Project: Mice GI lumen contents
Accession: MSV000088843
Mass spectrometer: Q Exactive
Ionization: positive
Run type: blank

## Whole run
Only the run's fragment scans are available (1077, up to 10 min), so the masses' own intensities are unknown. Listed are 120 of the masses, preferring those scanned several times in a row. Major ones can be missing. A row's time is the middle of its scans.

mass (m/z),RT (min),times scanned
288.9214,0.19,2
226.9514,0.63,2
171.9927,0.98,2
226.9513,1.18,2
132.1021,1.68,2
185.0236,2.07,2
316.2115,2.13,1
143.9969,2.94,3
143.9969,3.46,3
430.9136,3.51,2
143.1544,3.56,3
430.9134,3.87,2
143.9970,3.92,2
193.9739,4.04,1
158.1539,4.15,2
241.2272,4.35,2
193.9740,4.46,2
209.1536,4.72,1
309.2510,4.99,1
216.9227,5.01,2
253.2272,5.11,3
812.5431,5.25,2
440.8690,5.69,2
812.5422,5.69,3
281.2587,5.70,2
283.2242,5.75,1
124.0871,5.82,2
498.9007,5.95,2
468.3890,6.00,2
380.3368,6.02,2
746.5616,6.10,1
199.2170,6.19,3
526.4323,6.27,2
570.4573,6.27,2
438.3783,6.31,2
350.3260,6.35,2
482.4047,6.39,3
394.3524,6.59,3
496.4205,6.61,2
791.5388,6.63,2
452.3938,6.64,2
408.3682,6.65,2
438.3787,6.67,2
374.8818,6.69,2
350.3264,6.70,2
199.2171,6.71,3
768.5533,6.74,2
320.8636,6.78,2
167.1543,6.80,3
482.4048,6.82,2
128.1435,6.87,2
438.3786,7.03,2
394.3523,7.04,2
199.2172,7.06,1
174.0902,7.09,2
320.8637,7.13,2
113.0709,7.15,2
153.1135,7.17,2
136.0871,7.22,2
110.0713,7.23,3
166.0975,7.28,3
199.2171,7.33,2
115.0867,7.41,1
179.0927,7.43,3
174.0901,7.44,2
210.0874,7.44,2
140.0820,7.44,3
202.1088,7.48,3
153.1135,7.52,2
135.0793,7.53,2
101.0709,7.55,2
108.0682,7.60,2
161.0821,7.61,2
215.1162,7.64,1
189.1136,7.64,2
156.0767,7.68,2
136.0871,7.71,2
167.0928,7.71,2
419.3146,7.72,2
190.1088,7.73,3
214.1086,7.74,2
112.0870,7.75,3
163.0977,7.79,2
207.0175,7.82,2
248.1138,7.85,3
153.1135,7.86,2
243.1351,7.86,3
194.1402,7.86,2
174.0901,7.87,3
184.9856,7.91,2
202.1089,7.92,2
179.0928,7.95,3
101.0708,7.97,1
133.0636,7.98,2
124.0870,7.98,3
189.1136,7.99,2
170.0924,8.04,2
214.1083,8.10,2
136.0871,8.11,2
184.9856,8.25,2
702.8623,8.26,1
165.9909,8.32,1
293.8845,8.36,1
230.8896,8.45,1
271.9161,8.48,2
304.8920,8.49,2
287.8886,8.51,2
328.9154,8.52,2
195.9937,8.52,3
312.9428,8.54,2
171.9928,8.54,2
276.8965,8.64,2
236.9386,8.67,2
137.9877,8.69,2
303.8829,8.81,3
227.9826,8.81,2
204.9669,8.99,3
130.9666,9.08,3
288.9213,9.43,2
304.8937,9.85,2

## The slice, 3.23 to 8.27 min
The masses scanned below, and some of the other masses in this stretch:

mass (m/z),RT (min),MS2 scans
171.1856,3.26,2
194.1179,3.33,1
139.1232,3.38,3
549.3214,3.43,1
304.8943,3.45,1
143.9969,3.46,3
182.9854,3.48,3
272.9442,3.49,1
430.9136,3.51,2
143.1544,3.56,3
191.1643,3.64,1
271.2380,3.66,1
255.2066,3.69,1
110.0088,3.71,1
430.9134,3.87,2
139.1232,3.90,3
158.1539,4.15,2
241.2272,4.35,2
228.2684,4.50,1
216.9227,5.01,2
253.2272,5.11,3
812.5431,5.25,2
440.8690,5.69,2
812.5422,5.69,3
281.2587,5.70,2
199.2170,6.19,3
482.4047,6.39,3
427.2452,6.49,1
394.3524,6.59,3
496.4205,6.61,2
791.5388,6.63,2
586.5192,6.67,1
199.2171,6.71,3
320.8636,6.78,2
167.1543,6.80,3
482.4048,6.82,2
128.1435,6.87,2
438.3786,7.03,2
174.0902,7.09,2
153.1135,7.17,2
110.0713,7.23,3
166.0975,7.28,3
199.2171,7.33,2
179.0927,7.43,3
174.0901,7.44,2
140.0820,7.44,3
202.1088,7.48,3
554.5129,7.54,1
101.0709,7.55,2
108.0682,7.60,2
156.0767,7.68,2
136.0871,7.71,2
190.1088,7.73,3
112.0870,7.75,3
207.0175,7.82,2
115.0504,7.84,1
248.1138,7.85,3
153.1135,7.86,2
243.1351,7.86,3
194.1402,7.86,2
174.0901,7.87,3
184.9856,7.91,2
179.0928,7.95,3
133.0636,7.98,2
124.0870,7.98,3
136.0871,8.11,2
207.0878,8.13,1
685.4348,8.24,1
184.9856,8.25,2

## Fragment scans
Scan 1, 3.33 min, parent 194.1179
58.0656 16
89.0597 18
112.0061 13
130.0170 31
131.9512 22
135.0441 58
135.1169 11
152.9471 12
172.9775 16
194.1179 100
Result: Best ion formula, uncertain: C11H16NO2+. This scan alone may not settle the call.

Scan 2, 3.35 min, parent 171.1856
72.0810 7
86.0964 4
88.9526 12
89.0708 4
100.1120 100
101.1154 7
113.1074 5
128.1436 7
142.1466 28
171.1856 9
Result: Likely formula C10H22N2 ([M+H]+, ion C10H23N2+).
Peak formulas, by exact mass:
72.0810: C4H10N+
86.0964: C5H12N+
100.1120: C6H14N+
113.1074: C6H13N2+
128.1436: C8H18N+
171.1856: C10H23N2+ (precursor)
Possible structures for C10H22N2 [M+H]+ (probability):
N,N,N',N'-tetraethylethene-1,2-diamine, CCN(C=CN(CC)CC)CC, p=0.17
something else, p=0.83

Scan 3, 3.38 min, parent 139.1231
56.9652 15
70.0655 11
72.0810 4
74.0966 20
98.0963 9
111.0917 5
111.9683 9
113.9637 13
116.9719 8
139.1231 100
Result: Best ion formula, uncertain: C8H15N2+. This spectrum alone may not be enough to confirm it.

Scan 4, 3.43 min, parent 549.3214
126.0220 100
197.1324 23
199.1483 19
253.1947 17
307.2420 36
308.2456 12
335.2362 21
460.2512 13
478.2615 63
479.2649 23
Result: Best ion formula, uncertain: C26H49N2O8S+. Class: Steroids and steroid derivatives.
Peak formulas, by exact mass:
126.0220: C2H8NO3S+
197.1324: C15H17+
199.1483: C15H19+
253.1947: C19H25+
460.2512: C26H38NO4S+
478.2615: C26H40NO5S+
Possible structures for C26H45NO8S [M+NH4]+ (probability):
CC(CC(O)C(=O)NCCS(=O)(=O)O)C1CCC2C3C(O)CC4CC(O)CCC4(C)C3CC(O)C12C, p=0.11
CC(CC(O)C(=O)NCCS(=O)(=O)O)C1CC(O)C2C3C(O)CC4CC(O)CCC4(C)C3CCC12C, p=0.03
something else, p=0.86

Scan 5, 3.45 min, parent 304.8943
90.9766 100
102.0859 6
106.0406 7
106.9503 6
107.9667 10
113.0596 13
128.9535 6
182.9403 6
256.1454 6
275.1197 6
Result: Likely inorganic or metal-containing ion.

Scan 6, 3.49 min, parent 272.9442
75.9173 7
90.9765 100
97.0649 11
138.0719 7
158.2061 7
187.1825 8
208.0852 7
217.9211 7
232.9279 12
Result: Likely inorganic or metal-containing ion.

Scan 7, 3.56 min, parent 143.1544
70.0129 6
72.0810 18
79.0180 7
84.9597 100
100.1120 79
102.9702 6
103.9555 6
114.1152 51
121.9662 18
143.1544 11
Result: Likely formula C8H18N2 ([M+H]+, ion C8H19N2+).
Peak formulas, by exact mass:
72.0810: C4H10N+
100.1120: C6H14N+
143.1544: C8H19N2+ (precursor)

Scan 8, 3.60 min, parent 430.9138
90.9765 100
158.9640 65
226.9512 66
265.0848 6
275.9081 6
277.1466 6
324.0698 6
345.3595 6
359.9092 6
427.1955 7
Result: Likely salt cluster ion.

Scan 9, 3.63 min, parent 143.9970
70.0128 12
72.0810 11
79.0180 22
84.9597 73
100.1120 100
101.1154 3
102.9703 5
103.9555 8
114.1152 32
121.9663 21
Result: Likely inorganic or metal-containing ion. This scan alone may not settle the call.

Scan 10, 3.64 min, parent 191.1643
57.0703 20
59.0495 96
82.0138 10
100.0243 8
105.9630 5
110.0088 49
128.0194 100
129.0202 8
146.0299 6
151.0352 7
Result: Likely formula C10H22O3 ([M+H]+, ion C10H23O3+). Much of the strong signal is not assigned to this ion.

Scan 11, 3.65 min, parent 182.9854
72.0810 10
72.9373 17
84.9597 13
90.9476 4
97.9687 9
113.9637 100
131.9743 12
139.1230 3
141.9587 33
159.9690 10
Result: Likely inorganic or metal-containing ion.

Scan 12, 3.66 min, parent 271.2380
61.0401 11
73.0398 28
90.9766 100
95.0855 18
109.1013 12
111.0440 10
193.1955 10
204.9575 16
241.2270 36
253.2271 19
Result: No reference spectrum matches. No formula scored well. Losses from the precursor: H2O to 253.2271, CH2O to 241.2270. Small ions: 109.1013 C8H13+, 95.0855 C7H11+, 73.0398 C2H5N2O+.

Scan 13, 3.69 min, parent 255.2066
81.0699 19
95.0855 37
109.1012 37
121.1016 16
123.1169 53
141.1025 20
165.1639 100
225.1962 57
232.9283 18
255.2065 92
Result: Best ion formula, uncertain: C14H27N2O2+.
Peak formulas, by exact mass:
81.0699: C6H9+
95.0855: C7H11+
109.1012: C8H13+
121.1016: C9H13+
123.1169: C9H15+
141.1025: C7H13N2O+
165.1639: C12H21+
225.1962: C13H25N2O+
255.2065: C14H27N2O2+ (precursor)

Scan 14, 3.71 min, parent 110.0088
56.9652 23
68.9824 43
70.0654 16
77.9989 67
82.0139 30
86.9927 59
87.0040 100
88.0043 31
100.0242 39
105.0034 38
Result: Reads as magnesium adduct ion (MgC3H4NO2+).

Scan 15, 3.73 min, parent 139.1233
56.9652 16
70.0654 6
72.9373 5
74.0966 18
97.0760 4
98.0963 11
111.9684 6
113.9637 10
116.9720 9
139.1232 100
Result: Best ion formula, uncertain: C8H15N2+. This spectrum alone may not be enough to confirm it.

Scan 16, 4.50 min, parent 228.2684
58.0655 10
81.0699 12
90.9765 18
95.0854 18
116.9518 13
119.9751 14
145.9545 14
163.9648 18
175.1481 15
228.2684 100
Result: Best ion formula, uncertain: C15H34N+.

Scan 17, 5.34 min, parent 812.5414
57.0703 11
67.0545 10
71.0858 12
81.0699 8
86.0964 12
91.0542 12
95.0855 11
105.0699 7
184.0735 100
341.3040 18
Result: Likely formula C44H78NO10P ([M+H]+, ion C44H79NO10P+).
Peak formulas, by exact mass:
57.0703: C4H9+
67.0545: C5H7+
71.0858: C5H11+
81.0699: C6H9+
86.0964: C5H12N+
91.0542: C7H7+
95.0855: C7H11+
105.0699: C8H9+
184.0735: C5H15NO4P+
341.3040: C21H41O3+

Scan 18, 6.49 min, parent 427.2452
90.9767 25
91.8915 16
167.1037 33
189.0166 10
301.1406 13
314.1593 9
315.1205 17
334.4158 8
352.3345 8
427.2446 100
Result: Best ion formula, uncertain: C24H36NaO5+.

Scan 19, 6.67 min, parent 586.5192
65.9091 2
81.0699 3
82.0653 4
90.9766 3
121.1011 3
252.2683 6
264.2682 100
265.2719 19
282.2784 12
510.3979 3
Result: Tentatively the lipid Cer 38:5;O2 (C38H67NO3, [M+H]+).
Peak formulas, by exact mass:
82.0653: C5H8N+
252.2683: C17H34N+
264.2682: C18H34N+
282.2784: C18H36NO+

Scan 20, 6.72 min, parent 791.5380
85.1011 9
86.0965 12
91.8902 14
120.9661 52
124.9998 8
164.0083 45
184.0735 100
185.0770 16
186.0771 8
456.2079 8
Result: Best ion formula, uncertain: C43H78NNaO8P+. What was isolated is the M+1 isotope of that ion.

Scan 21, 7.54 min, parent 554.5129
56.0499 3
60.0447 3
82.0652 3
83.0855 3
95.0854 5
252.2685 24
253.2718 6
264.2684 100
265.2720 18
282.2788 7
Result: Likely the lipid Cer 34:1;O3 (C34H67NO4, [M+H]+).
Peak formulas, by exact mass:
95.0854: C7H11+
252.2685: C17H34N+
264.2684: C18H34N+
282.2788: C18H36NO+

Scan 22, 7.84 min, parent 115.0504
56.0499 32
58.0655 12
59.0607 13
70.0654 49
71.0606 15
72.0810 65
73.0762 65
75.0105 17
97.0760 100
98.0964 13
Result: Best ion formula, uncertain: C4H7N2O2+. This spectrum alone may not be enough to confirm it. Much of the strong signal is not assigned to this ion.

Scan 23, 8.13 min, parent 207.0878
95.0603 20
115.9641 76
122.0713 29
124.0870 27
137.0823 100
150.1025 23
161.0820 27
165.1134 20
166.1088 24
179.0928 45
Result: Best ion formula, uncertain: C9H11N4O2+.
Peak formulas, by exact mass:
95.0603: C5H7N2+
122.0713: C6H8N3+
124.0870: C6H10N3+
137.0823: C6H9N4+
161.0820: C8H9N4+
179.0928: C8H11N4O+

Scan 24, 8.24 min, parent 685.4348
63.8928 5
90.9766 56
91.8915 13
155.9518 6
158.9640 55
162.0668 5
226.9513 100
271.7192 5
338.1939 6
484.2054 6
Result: Best ion formula, uncertain: C42H63NaO4P+. Another ion of the same compound would help confirm this. Much of the strong signal is not assigned to this ion.

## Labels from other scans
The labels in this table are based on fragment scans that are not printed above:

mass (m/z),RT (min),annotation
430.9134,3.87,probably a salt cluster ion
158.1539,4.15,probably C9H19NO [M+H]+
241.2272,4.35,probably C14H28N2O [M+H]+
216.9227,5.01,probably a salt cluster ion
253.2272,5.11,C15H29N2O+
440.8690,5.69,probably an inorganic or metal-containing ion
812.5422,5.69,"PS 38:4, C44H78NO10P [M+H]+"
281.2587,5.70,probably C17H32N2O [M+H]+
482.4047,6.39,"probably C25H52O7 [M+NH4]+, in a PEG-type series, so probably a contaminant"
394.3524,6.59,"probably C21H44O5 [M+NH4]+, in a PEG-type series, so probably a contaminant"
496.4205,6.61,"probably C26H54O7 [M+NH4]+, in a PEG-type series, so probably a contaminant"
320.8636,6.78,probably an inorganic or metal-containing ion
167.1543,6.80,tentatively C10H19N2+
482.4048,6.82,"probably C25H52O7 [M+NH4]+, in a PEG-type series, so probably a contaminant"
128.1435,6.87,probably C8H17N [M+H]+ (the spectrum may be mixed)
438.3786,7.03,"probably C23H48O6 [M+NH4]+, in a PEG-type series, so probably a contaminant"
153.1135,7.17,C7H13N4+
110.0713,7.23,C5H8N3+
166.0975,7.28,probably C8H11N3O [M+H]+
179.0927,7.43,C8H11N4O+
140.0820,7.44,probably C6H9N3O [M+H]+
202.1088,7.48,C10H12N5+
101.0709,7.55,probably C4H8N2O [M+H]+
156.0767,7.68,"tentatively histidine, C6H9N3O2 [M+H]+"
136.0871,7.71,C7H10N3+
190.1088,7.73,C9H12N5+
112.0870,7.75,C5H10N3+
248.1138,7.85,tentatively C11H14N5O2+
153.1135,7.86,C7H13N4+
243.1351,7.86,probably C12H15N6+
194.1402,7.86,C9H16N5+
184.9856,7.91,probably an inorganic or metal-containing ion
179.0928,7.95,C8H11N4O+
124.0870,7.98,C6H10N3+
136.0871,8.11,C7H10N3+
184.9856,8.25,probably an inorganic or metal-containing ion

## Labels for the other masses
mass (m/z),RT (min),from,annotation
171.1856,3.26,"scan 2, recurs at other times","probably C10H22N2 [M+H]+ (perhaps background, or a peak's tail)"
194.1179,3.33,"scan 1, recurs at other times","tentatively C11H16NO2+ (perhaps background, or a peak's tail)"
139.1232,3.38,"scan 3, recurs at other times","tentatively C8H15N2+ (perhaps background, or a peak's tail)"
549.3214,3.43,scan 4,tentatively C26H49N2O8S+
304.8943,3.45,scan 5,probably an inorganic or metal-containing ion
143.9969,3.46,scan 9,probably an inorganic or metal-containing ion
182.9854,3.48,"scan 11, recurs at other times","probably an inorganic or metal-containing ion (perhaps background, or a peak's tail)"
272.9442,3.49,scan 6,probably an inorganic or metal-containing ion
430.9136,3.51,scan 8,probably a salt cluster ion
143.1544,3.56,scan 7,probably C8H18N2 [M+H]+
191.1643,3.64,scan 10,probably C10H22O3 [M+H]+ (the spectrum may be mixed)
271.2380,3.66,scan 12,unknown
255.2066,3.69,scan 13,tentatively C14H27N2O2+
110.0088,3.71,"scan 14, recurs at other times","probably a magnesium adduct ion (perhaps background, or a peak's tail)"
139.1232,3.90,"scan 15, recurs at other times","tentatively C8H15N2+ (perhaps background, or a peak's tail)"
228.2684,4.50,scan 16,tentatively C15H34N+
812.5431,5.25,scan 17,probably C44H78NO10P [M+H]+
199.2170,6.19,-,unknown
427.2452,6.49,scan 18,tentatively C24H36NaO5+
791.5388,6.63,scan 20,perhaps an isotope peak of C43H78NNaO8P+
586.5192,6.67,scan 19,"tentatively Cer 38:5;O2, C38H67NO3 [M+H]+"
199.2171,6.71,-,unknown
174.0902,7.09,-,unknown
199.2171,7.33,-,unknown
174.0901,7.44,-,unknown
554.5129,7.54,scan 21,"likely Cer 34:1;O3, C34H67NO4 [M+H]+"
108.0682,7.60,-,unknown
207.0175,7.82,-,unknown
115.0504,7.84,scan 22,tentatively C4H7N2O2+ (the spectrum may be mixed)
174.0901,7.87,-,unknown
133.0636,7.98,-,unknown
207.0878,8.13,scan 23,tentatively C9H11N4O2+
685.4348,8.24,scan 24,tentatively C42H63NaO4P+ (the spectrum may be mixed)